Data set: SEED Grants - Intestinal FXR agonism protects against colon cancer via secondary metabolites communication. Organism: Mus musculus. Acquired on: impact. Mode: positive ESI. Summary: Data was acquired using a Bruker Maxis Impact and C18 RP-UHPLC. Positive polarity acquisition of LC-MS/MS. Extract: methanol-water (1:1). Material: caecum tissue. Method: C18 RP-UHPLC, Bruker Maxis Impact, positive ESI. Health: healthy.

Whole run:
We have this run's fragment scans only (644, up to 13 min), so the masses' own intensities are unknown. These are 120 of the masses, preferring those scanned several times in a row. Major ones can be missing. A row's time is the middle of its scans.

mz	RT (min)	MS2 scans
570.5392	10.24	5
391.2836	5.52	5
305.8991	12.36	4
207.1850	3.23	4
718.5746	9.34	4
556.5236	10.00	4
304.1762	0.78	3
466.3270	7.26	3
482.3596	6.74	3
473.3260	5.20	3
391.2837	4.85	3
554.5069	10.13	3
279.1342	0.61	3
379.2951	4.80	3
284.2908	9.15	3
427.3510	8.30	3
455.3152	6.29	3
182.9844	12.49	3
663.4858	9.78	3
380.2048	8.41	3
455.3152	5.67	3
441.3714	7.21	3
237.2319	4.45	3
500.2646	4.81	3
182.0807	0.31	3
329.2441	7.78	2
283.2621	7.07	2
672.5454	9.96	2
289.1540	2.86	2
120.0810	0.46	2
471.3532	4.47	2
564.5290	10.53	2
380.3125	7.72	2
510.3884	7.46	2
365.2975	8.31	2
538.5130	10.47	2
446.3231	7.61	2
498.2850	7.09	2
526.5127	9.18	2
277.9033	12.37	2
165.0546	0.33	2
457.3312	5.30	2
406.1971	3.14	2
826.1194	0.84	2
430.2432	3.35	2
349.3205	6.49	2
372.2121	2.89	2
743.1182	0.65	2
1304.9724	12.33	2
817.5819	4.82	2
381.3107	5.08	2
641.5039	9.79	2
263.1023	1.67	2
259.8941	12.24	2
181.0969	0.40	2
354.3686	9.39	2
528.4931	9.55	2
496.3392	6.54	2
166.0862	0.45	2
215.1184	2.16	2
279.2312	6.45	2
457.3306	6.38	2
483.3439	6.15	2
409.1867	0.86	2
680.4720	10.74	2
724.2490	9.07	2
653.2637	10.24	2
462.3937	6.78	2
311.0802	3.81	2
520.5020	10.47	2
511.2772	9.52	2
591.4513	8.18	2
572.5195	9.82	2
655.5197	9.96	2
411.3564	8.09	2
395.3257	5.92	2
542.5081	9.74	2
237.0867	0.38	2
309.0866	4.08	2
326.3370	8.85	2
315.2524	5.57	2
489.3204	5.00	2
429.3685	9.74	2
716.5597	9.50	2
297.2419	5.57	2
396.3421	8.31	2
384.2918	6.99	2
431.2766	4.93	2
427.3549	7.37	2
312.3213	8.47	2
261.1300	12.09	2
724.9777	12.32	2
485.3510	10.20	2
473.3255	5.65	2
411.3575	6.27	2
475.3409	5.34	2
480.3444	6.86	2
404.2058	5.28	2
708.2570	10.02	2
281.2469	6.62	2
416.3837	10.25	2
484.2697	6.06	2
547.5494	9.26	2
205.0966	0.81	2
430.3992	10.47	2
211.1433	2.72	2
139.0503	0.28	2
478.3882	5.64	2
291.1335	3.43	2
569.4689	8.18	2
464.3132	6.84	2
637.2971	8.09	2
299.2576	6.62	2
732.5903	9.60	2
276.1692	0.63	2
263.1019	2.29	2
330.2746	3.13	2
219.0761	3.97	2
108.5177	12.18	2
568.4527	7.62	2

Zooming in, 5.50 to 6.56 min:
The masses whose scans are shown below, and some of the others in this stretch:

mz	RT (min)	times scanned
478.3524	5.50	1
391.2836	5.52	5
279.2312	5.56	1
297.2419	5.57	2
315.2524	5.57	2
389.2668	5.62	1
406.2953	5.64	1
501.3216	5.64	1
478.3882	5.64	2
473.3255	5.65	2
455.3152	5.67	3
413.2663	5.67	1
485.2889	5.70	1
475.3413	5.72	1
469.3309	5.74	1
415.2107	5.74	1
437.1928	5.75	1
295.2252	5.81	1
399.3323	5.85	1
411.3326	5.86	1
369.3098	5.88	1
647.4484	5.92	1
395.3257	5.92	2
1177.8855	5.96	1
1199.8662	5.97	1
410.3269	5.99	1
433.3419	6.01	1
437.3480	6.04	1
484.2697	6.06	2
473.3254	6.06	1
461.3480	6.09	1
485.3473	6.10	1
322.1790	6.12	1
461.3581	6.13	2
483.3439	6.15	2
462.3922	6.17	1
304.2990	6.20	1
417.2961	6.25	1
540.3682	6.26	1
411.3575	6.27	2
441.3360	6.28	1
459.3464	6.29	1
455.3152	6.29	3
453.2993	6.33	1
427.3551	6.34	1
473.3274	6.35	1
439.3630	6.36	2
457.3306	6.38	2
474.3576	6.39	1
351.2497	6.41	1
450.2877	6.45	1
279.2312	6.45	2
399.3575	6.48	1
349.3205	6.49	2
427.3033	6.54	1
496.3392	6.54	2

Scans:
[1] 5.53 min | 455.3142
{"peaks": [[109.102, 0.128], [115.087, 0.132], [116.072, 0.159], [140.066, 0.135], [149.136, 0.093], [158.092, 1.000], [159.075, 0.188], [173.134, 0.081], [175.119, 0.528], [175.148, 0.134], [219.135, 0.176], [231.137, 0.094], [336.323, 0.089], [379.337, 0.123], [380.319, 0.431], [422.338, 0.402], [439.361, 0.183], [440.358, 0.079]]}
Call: Ion formula probably C29H43O4+. This scan alone may not settle the call. Much of the strong signal is not assigned to this ion.

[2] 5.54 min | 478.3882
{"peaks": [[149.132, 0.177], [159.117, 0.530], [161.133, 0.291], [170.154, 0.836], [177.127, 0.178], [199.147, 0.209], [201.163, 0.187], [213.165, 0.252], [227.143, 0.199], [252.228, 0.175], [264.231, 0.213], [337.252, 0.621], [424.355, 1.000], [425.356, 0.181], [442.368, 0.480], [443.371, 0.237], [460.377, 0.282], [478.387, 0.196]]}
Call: The ion is C29H52NO4+.
Peaks:
- 478.387 precursor
- 460.377 C29H50NO3+ (loss of H2O)
- 442.368 C29H48NO2+ (loss of 2 H2O)
- 424.355 C29H46NO+ (loss of 3 H2O)
- 264.231 C17H30NO+
- 227.143 C16H19O+
- 213.165 C16H21+
- 201.163 C15H21+
- 199.147 C15H19+
- 177.127 C12H17O+
- 170.154 C10H20NO+
- 161.133 C12H17+
- 159.117 C12H15+
- 149.132 C11H17+

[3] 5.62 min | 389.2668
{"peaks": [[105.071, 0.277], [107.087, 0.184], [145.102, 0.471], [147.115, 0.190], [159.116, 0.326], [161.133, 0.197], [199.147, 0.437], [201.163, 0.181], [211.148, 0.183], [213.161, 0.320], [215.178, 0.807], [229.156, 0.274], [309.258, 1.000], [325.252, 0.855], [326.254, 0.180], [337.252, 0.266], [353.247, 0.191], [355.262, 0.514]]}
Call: Level 3: related to the [M+H-H2O]+ ion of 12-Ketolithocholic acid, CC(CCC(=O)O)C1CCC2C3CCC4CC(O)CCC4(C)C3CC(=O)C12C, with +O (+15.9949 Da). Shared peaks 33, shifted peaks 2. That gives C24H37O4+. Probably an extra oxygen (hydroxylated or oxidized form); the site is not known. The formula is firmer than the structure.
Peaks:
- 353.247 C24H33O2+ (loss of 2 H2O)
- 325.252 C23H33O+ (loss of CH2O2 + H2O)
- 309.258 C23H33+ (loss of CH4O4)
- 215.178 C16H23+
- 211.148 C16H19+
- 201.163 C15H21+
- 199.147 C15H19+
- 161.133 C12H17+
- 159.116 C12H15+
- 145.102 C11H13+
- 105.071 C8H9+

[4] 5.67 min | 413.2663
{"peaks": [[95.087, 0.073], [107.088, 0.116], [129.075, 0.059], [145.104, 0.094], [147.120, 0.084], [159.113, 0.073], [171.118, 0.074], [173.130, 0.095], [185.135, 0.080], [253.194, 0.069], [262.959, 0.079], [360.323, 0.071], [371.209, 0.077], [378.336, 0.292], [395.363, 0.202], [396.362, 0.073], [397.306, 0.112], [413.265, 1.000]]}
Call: Ion formula probably C24H38NaO4+. This scan alone may not settle the call.

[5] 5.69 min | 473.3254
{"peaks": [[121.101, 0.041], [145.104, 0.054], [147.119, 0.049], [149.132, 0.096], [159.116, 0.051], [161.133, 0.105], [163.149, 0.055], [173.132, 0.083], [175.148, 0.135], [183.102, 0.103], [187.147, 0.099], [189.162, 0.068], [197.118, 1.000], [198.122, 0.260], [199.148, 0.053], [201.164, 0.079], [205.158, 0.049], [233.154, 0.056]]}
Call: Ion C29H45O5+, likely [M+H]+ of C29H44O5; structure open. This scan alone may not settle the call.
Peaks:
- 233.154 C15H21O2+
- 205.158 C14H21O+
- 201.164 C15H21+
- 199.148 C15H19+
- 197.118 C11H17O3+
- 189.162 C14H21+
- 187.147 C14H19+
- 183.102 C10H15O3+
- 175.148 C13H19+
- 173.132 C13H17+
- 163.149 C12H19+
- 159.116 C12H15+
- 149.132 C11H17+
- 121.101 C9H13+

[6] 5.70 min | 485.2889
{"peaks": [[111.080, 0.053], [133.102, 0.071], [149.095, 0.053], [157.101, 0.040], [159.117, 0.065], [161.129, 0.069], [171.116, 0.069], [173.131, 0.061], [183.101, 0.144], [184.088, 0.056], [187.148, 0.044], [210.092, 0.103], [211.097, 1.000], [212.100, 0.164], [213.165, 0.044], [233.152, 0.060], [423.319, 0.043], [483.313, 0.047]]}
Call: By mass alone: 171.116 C13H15+, 159.117 C12H15+.

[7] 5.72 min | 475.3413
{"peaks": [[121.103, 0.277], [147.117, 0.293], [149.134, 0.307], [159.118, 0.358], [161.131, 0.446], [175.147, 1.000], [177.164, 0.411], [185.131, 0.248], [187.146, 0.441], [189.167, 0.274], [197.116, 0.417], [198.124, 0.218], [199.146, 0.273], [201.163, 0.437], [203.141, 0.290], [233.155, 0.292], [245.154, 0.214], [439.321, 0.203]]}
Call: Ion C29H47O5+, likely [M+H]+ of C29H46O5; structure open.
Peaks:
- 439.321 C29H43O3+ (loss of 2 H2O)
- 245.154 C16H21O2+
- 201.163 C15H21+
- 197.116 C11H17O3+
- 177.164 C13H21+
- 175.147 C13H19+
- 147.117 C11H15+

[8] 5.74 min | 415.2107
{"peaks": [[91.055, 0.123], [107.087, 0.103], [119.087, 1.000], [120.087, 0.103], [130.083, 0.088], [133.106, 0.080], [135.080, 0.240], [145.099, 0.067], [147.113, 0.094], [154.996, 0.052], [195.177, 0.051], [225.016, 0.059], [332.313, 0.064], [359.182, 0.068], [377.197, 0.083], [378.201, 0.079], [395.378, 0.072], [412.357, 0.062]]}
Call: The ion is C24H31O6+. This scan alone may not settle the call.

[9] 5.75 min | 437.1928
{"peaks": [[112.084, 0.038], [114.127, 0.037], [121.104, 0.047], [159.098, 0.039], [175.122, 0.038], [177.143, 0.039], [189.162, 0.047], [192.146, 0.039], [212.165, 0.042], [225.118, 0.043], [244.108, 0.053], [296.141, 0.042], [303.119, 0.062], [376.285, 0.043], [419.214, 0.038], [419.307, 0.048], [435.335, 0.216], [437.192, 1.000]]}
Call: Ion formula probably C24H30NaO6+. This scan alone may not settle the call.

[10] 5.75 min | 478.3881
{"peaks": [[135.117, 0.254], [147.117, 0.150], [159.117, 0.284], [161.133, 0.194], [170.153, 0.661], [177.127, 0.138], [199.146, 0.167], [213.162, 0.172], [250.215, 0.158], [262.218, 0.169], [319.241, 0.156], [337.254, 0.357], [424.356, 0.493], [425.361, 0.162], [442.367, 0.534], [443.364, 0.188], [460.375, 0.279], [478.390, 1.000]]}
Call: The ion is C29H52NO4+. Likely class: Steroids and steroid derivatives.
Peaks:
- 478.390 precursor
- 442.367 C29H48NO2+ (loss of 2 H2O)
- 424.356 C29H46NO+ (loss of 3 H2O)
- 262.218 C17H28NO+
- 250.215 C16H28NO+
- 213.162 C16H21+
- 177.127 C12H17O+
- 170.153 C10H20NO+
- 161.133 C12H17+
- 159.117 C12H15+
- 147.117 C11H15+
- 135.117 C10H15+

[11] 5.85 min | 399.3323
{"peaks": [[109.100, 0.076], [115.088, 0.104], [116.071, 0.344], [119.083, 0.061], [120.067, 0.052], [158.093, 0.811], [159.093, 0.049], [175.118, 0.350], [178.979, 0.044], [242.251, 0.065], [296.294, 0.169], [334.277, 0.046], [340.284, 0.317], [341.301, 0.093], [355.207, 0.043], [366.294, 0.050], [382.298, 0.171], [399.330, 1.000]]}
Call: Ion C21H43N4O3+, likely [M+H]+ of C21H42N4O3; structure open. Likely class: Carboxylic acids and derivatives.
Peaks:
- 399.330 precursor
- 340.284 C20H38NO3+ (loss of CH5N3)
- 296.294 C19H38NO+
- 175.118 C6H15N4O2+
- 158.093 C6H12N3O2+
- 116.071 C5H10NO2+
- 109.100 C8H13+

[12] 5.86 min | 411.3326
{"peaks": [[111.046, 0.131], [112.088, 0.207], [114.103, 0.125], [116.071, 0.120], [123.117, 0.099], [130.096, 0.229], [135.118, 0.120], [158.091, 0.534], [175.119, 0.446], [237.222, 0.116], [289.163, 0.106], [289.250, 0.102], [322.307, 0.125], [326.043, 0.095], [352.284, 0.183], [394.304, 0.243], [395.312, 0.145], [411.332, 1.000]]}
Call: Ion C22H43N4O3+, likely [M+H]+ of C22H42N4O3; structure open. Likely class: Carboxylic acids and derivatives.
Peaks:
- 411.332 precursor
- 395.312 C22H41N3O3+•
- 394.304 C22H40N3O3+ (loss of NH3)
- 352.284 C21H38NO3+ (loss of CH5N3)
- 289.250 C15H33N2O3+
- 237.222 C16H29O+
- 175.119 C6H15N4O2+
- 158.091 C6H12N3O2+
- 123.117 C9H15+
- 116.071 C5H10NO2+
- 114.103 C5H12N3+
- 112.088 C5H10N3+

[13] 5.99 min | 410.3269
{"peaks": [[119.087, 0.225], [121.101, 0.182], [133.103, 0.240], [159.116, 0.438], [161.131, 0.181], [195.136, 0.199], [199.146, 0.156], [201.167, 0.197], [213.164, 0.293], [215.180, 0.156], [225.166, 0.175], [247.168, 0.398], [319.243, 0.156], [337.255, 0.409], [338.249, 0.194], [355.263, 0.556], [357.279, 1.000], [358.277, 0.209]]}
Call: The ion is C24H44NO4+. This scan alone may not settle the call.

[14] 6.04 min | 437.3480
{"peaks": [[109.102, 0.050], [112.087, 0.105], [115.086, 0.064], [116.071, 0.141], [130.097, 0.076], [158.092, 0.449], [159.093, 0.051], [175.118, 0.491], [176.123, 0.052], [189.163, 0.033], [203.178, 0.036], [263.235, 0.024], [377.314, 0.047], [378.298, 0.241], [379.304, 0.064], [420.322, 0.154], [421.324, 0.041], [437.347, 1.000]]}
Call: The ion is C24H45N4O3+. This scan alone may not settle the call.
Peaks:
- 437.347 precursor
- 420.322 C24H42N3O3+ (loss of NH3)
- 377.314 C23H41N2O2+ (loss of CH4N2O)
- 189.163 C14H21+
- 175.118 C6H15N4O2+
- 158.092 C6H12N3O2+
- 130.097 C5H12N3O+
- 116.071 C5H10NO2+
- 115.086 C5H11N2O+
- 112.087 C5H10N3+
- 109.102 C8H13+

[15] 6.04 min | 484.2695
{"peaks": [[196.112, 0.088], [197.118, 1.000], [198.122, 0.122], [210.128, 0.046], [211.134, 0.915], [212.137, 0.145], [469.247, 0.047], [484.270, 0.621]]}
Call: Ion formula probably C21H43NO9P+. This scan alone may not settle the call.
Peaks:
- 484.270 precursor
- 211.134 C12H19O3+
- 210.128 C15H16N+
- 197.118 C11H17O3+
- 196.112 C14H14N+

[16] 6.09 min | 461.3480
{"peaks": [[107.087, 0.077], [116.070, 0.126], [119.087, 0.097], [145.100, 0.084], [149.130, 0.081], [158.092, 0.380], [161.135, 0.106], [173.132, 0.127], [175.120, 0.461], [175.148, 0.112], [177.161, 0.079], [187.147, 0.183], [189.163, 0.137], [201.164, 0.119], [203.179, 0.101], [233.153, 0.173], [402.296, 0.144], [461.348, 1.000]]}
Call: Ion C26H45N4O3+, likely [M+H]+ of C26H44N4O3; structure open.
Peaks:
- 461.348 precursor
- 402.296 C23H38N4O2+•
- 233.153 C15H21O2+
- 203.179 C15H23+
- 201.164 C15H21+
- 189.163 C14H21+
- 187.147 C14H19+
- 175.148 C13H19+
- 173.132 C13H17+
- 158.092 C6H12N3O2+
- 116.070 C5H10NO2+

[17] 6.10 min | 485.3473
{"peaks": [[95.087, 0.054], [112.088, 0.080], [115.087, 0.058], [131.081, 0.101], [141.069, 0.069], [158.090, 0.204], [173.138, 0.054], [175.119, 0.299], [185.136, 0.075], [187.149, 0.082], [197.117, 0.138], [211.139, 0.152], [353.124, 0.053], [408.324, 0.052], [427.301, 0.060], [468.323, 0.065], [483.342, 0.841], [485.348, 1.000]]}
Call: Ion formula probably C28H45N4O3+.

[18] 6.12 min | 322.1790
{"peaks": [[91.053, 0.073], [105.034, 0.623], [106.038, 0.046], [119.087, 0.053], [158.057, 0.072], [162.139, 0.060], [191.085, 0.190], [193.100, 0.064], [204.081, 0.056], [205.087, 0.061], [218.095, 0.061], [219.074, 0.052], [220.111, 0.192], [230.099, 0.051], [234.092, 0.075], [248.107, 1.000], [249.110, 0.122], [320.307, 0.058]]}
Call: The ion is C21H24NO2+.
Peaks:
- 248.107 C17H14NO+ (loss of C4H10O)
- 234.092 C16H12NO+ (loss of C5H12O)
- 220.111 C16H14N+
- 218.095 C16H12N+
- 204.081 C15H10N+
- 191.085 C15H11+
- 105.034 C7H5O+

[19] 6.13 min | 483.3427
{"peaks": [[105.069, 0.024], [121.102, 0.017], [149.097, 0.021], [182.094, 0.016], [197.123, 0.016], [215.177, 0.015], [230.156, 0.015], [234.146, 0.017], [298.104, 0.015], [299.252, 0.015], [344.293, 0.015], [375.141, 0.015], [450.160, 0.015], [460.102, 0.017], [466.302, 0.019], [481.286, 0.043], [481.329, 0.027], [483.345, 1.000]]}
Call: Ion formula probably C29H48NaO4+. This scan alone may not settle the call.

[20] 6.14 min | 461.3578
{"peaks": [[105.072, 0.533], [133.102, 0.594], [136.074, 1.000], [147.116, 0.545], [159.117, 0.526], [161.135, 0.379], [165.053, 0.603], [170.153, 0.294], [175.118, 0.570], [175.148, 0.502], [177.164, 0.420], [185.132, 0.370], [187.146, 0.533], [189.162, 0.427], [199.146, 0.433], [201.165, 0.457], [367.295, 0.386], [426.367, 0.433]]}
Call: By mass alone: 159.117 C12H15+.

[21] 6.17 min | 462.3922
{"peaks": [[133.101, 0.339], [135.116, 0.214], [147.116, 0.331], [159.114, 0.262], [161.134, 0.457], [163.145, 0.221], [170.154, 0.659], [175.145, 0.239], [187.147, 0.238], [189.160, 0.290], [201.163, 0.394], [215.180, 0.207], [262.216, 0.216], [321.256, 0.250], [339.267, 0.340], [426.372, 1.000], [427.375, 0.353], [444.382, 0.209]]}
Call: Ion formula probably C29H52NO3+. This ion alone may not settle the call.
Peaks:
- 444.382 C29H50NO2+ (loss of H2O)
- 426.372 C29H48NO+ (loss of 2 H2O)
- 262.216 C17H28NO+
- 215.180 C16H23+
- 201.163 C15H21+
- 170.154 C10H20NO+
- 147.116 C11H15+
- 135.116 C10H15+
- 133.101 C10H13+

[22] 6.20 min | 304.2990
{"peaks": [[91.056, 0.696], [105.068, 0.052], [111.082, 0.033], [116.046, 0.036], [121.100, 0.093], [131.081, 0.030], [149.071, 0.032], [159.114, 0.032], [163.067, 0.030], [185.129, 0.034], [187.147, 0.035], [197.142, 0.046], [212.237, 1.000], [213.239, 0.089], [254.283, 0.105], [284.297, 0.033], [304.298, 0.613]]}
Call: The ion is C21H38N+. Likely class: Benzene and substituted derivatives.
Peaks:
- 304.298 precursor
- 254.283 C17H36N+ (loss of C4H2)
- 212.237 C14H30N+ (loss of C7H8)

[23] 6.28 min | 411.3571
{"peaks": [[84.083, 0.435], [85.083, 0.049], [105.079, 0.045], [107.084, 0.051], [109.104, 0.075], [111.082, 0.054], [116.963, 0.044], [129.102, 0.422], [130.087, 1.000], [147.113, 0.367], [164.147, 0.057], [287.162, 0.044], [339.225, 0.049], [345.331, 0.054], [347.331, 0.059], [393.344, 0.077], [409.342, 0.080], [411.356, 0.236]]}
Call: Ion C24H47N2O3+, likely [M+H]+ of C24H46N2O3; structure open. Likely class: Carboxylic acids and derivatives. This scan alone may not settle the call.
Peaks:
- 411.356 precursor
- 147.113 C6H15N2O2+
- 130.087 C6H12NO2+
- 129.102 C6H13N2O+

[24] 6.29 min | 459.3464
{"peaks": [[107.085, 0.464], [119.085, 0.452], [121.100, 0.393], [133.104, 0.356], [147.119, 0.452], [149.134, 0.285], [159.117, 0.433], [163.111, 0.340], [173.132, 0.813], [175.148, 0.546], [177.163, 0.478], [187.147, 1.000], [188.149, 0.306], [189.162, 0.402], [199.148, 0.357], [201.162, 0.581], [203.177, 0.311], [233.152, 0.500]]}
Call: The ion is C29H47O4+. This scan alone may not settle the call.
Peaks:
- 233.152 C15H21O2+
- 199.148 C15H19+
- 177.163 C13H21+
- 175.148 C13H19+
- 173.132 C13H17+
- 163.111 C11H15O+
- 159.117 C12H15+
- 121.100 C9H13+
- 119.085 C9H11+
- 107.085 C8H11+

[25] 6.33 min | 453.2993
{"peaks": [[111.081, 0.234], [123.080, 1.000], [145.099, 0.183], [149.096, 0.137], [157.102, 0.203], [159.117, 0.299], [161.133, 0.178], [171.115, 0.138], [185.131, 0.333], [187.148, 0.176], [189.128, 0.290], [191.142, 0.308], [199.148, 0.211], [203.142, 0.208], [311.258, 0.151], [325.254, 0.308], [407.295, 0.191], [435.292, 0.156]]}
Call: Ion C29H41O4+, likely [M+H]+ of C29H40O4; structure open.
Peaks:
- 407.295 C28H39O2+ (loss of CH2O2)
- 325.254 C23H33O+
- 311.258 C19H35O3+
- 203.142 C14H19O+
- 199.148 C15H19+
- 191.142 C13H19O+
- 189.128 C13H17O+
- 187.148 C14H19+
- 161.133 C12H17+
- 159.117 C12H15+
- 157.102 C12H13+
- 149.096 C10H13O+
- 123.080 C8H11O+

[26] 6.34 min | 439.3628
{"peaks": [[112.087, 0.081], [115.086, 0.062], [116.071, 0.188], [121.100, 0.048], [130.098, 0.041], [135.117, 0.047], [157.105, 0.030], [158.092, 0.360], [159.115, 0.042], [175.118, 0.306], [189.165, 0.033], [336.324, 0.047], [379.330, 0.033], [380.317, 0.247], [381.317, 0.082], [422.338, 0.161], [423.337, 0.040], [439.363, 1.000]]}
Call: Likely the lipid FA 18:1 amide of arginine (C24H46N4O3, [M+H]+).
Peaks:
- 439.363 precursor
- 422.338 C24H44N3O3+ (loss of NH3)
- 380.317 C23H42NO3+ (loss of CH5N3)
- 379.330 C23H43N2O2+ (loss of CH4N2O)
- 189.165 C14H21+
- 175.118 C6H15N4O2+
- 158.092 C6H12N3O2+
- 135.117 C10H15+
- 130.098 C5H12N3O+
- 116.071 C5H10NO2+
- 115.086 C5H11N2O+
- 112.087 C5H10N3+

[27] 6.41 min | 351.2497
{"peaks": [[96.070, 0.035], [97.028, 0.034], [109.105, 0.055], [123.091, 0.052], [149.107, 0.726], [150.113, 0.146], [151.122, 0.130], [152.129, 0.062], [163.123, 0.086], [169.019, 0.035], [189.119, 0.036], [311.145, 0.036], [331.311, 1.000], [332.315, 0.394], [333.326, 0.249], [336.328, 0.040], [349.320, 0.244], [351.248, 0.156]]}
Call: The ion is C19H36NaO4+. This ion alone may not settle the call. Much of the strong signal is not assigned to this ion.

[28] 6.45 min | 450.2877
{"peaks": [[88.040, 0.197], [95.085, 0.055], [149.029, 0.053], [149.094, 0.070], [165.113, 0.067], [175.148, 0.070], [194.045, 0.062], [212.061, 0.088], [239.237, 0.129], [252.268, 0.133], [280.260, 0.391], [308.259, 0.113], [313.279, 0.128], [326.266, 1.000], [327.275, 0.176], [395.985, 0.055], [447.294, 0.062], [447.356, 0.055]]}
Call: By mass alone: 95.085 C7H11+.

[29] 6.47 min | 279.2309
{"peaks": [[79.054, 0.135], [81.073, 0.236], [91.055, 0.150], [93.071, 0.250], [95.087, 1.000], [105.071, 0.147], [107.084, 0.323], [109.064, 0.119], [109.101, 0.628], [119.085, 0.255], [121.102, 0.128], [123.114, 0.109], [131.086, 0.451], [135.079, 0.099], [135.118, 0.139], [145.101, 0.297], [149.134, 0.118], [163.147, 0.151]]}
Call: The ion is C18H31O2+. Likely class: Fatty Acyls.
Peaks:
- 163.147 C12H19+
- 145.101 C11H13+
- 131.086 C10H11+
- 121.102 C9H13+
- 119.085 C9H11+
- 109.101 C8H13+
- 109.064 C7H9O+
- 107.084 C8H11+
- 105.071 C8H9+
- 91.055 C7H7+
- 79.054 C6H7+

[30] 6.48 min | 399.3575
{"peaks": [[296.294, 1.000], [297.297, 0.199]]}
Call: Likely pendecamaine, CCCCCCCCCCCCCCCC(=O)NCCC[N+](C)(C)CC(=O)[O-] or a close isomer (C23H46N2O3, [M+H]+). Likely class: Carboxylic acids and derivatives.
Peaks:
- 296.294 C19H38NO+

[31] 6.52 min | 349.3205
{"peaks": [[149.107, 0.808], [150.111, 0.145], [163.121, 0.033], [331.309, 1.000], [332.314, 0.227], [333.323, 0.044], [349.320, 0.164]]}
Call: Ion C22H41N2O+, likely [M+H]+ of C22H40N2O; structure open. This scan alone may not settle the call.
Peaks:
- 349.320 precursor
- 331.309 C22H39N2+ (loss of H2O)
- 149.107 C9H13N2+

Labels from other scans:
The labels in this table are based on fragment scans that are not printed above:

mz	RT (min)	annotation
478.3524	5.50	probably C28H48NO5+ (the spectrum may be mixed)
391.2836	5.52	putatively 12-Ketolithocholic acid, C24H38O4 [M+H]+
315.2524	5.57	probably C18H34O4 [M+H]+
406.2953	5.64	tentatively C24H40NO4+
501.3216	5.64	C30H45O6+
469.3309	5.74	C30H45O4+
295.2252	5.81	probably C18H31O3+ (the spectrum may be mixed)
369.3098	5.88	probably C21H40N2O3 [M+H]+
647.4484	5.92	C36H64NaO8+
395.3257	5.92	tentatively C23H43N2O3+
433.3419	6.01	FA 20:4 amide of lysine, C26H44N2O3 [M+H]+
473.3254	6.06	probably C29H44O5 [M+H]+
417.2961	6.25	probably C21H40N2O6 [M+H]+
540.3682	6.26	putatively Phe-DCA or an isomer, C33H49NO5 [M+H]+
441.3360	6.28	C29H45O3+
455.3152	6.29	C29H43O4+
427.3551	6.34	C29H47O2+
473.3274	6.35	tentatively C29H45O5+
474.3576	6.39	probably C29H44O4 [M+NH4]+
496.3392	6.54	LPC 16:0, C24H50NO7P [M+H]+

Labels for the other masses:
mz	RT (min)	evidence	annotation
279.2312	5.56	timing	probably [M+H-2H2O]+ of the molecule that gives 315.2524 (C18H34O4)
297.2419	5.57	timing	probably [M+H-H2O]+ of the molecule that gives 315.2524 (C18H34O4)
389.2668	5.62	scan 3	C24H37O4+
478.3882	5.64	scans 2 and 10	C29H52NO4+
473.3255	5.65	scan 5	probably C29H44O5 [M+H]+
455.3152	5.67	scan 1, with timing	probably [M+H-H2O]+ of the molecule that gives 473.3255 (C29H44O5)
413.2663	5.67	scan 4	tentatively C24H38NaO4+
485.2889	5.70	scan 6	unassigned
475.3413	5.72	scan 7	probably C29H46O5 [M+H]+
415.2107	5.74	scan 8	probably C24H31O6+
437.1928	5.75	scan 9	tentatively C24H30NaO6+
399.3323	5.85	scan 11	probably C21H42N4O3 [M+H]+
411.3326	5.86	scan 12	probably C22H42N4O3 [M+H]+
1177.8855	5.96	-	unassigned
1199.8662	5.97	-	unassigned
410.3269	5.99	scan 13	probably C24H44NO4+
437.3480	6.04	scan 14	probably C24H45N4O3+
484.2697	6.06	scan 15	tentatively C21H43NO9P+
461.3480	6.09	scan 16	probably C26H44N4O3 [M+H]+
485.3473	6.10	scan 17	tentatively C28H45N4O3+
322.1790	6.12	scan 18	C21H24NO2+
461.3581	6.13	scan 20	unassigned
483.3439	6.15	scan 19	tentatively C29H48NaO4+
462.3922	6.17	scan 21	tentatively C29H52NO3+
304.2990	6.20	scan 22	C21H38N+
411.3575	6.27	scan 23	probably C24H46N2O3 [M+H]+
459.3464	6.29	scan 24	probably C29H47O4+
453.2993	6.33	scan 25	probably C29H40O4 [M+H]+
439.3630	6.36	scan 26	likely FA 18:1 amide of arginine, C24H46N4O3 [M+H]+
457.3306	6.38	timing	probably [M+H]+ of the molecule that gives 474.3576 (C29H44O4)
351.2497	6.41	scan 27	probably C19H36NaO4+ (the spectrum may be mixed)
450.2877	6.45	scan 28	unassigned
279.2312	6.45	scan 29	C18H31O2+
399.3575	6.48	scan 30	likely pendecamaine or an isomer, C23H46N2O3 [M+H]+, usually a lab contaminant
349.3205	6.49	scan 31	probably C22H40N2O [M+H]+
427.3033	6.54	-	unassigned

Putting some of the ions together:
- At 5.57 min, 3 masses probably come from one molecule, C18H34O4: 315.2524 [M+H]+, 297.2419 [M+H-H2O]+ and 279.2312 [M+H-2H2O]+.
- At 5.65 min, 2 masses probably come from one molecule, C29H44O5: 473.3255 [M+H]+ and 455.3152 [M+H-H2O]+.
- At 6.39 min, 2 masses probably come from one molecule, C29H44O4: 474.3576 [M+NH4]+ and 457.3306 [M+H]+.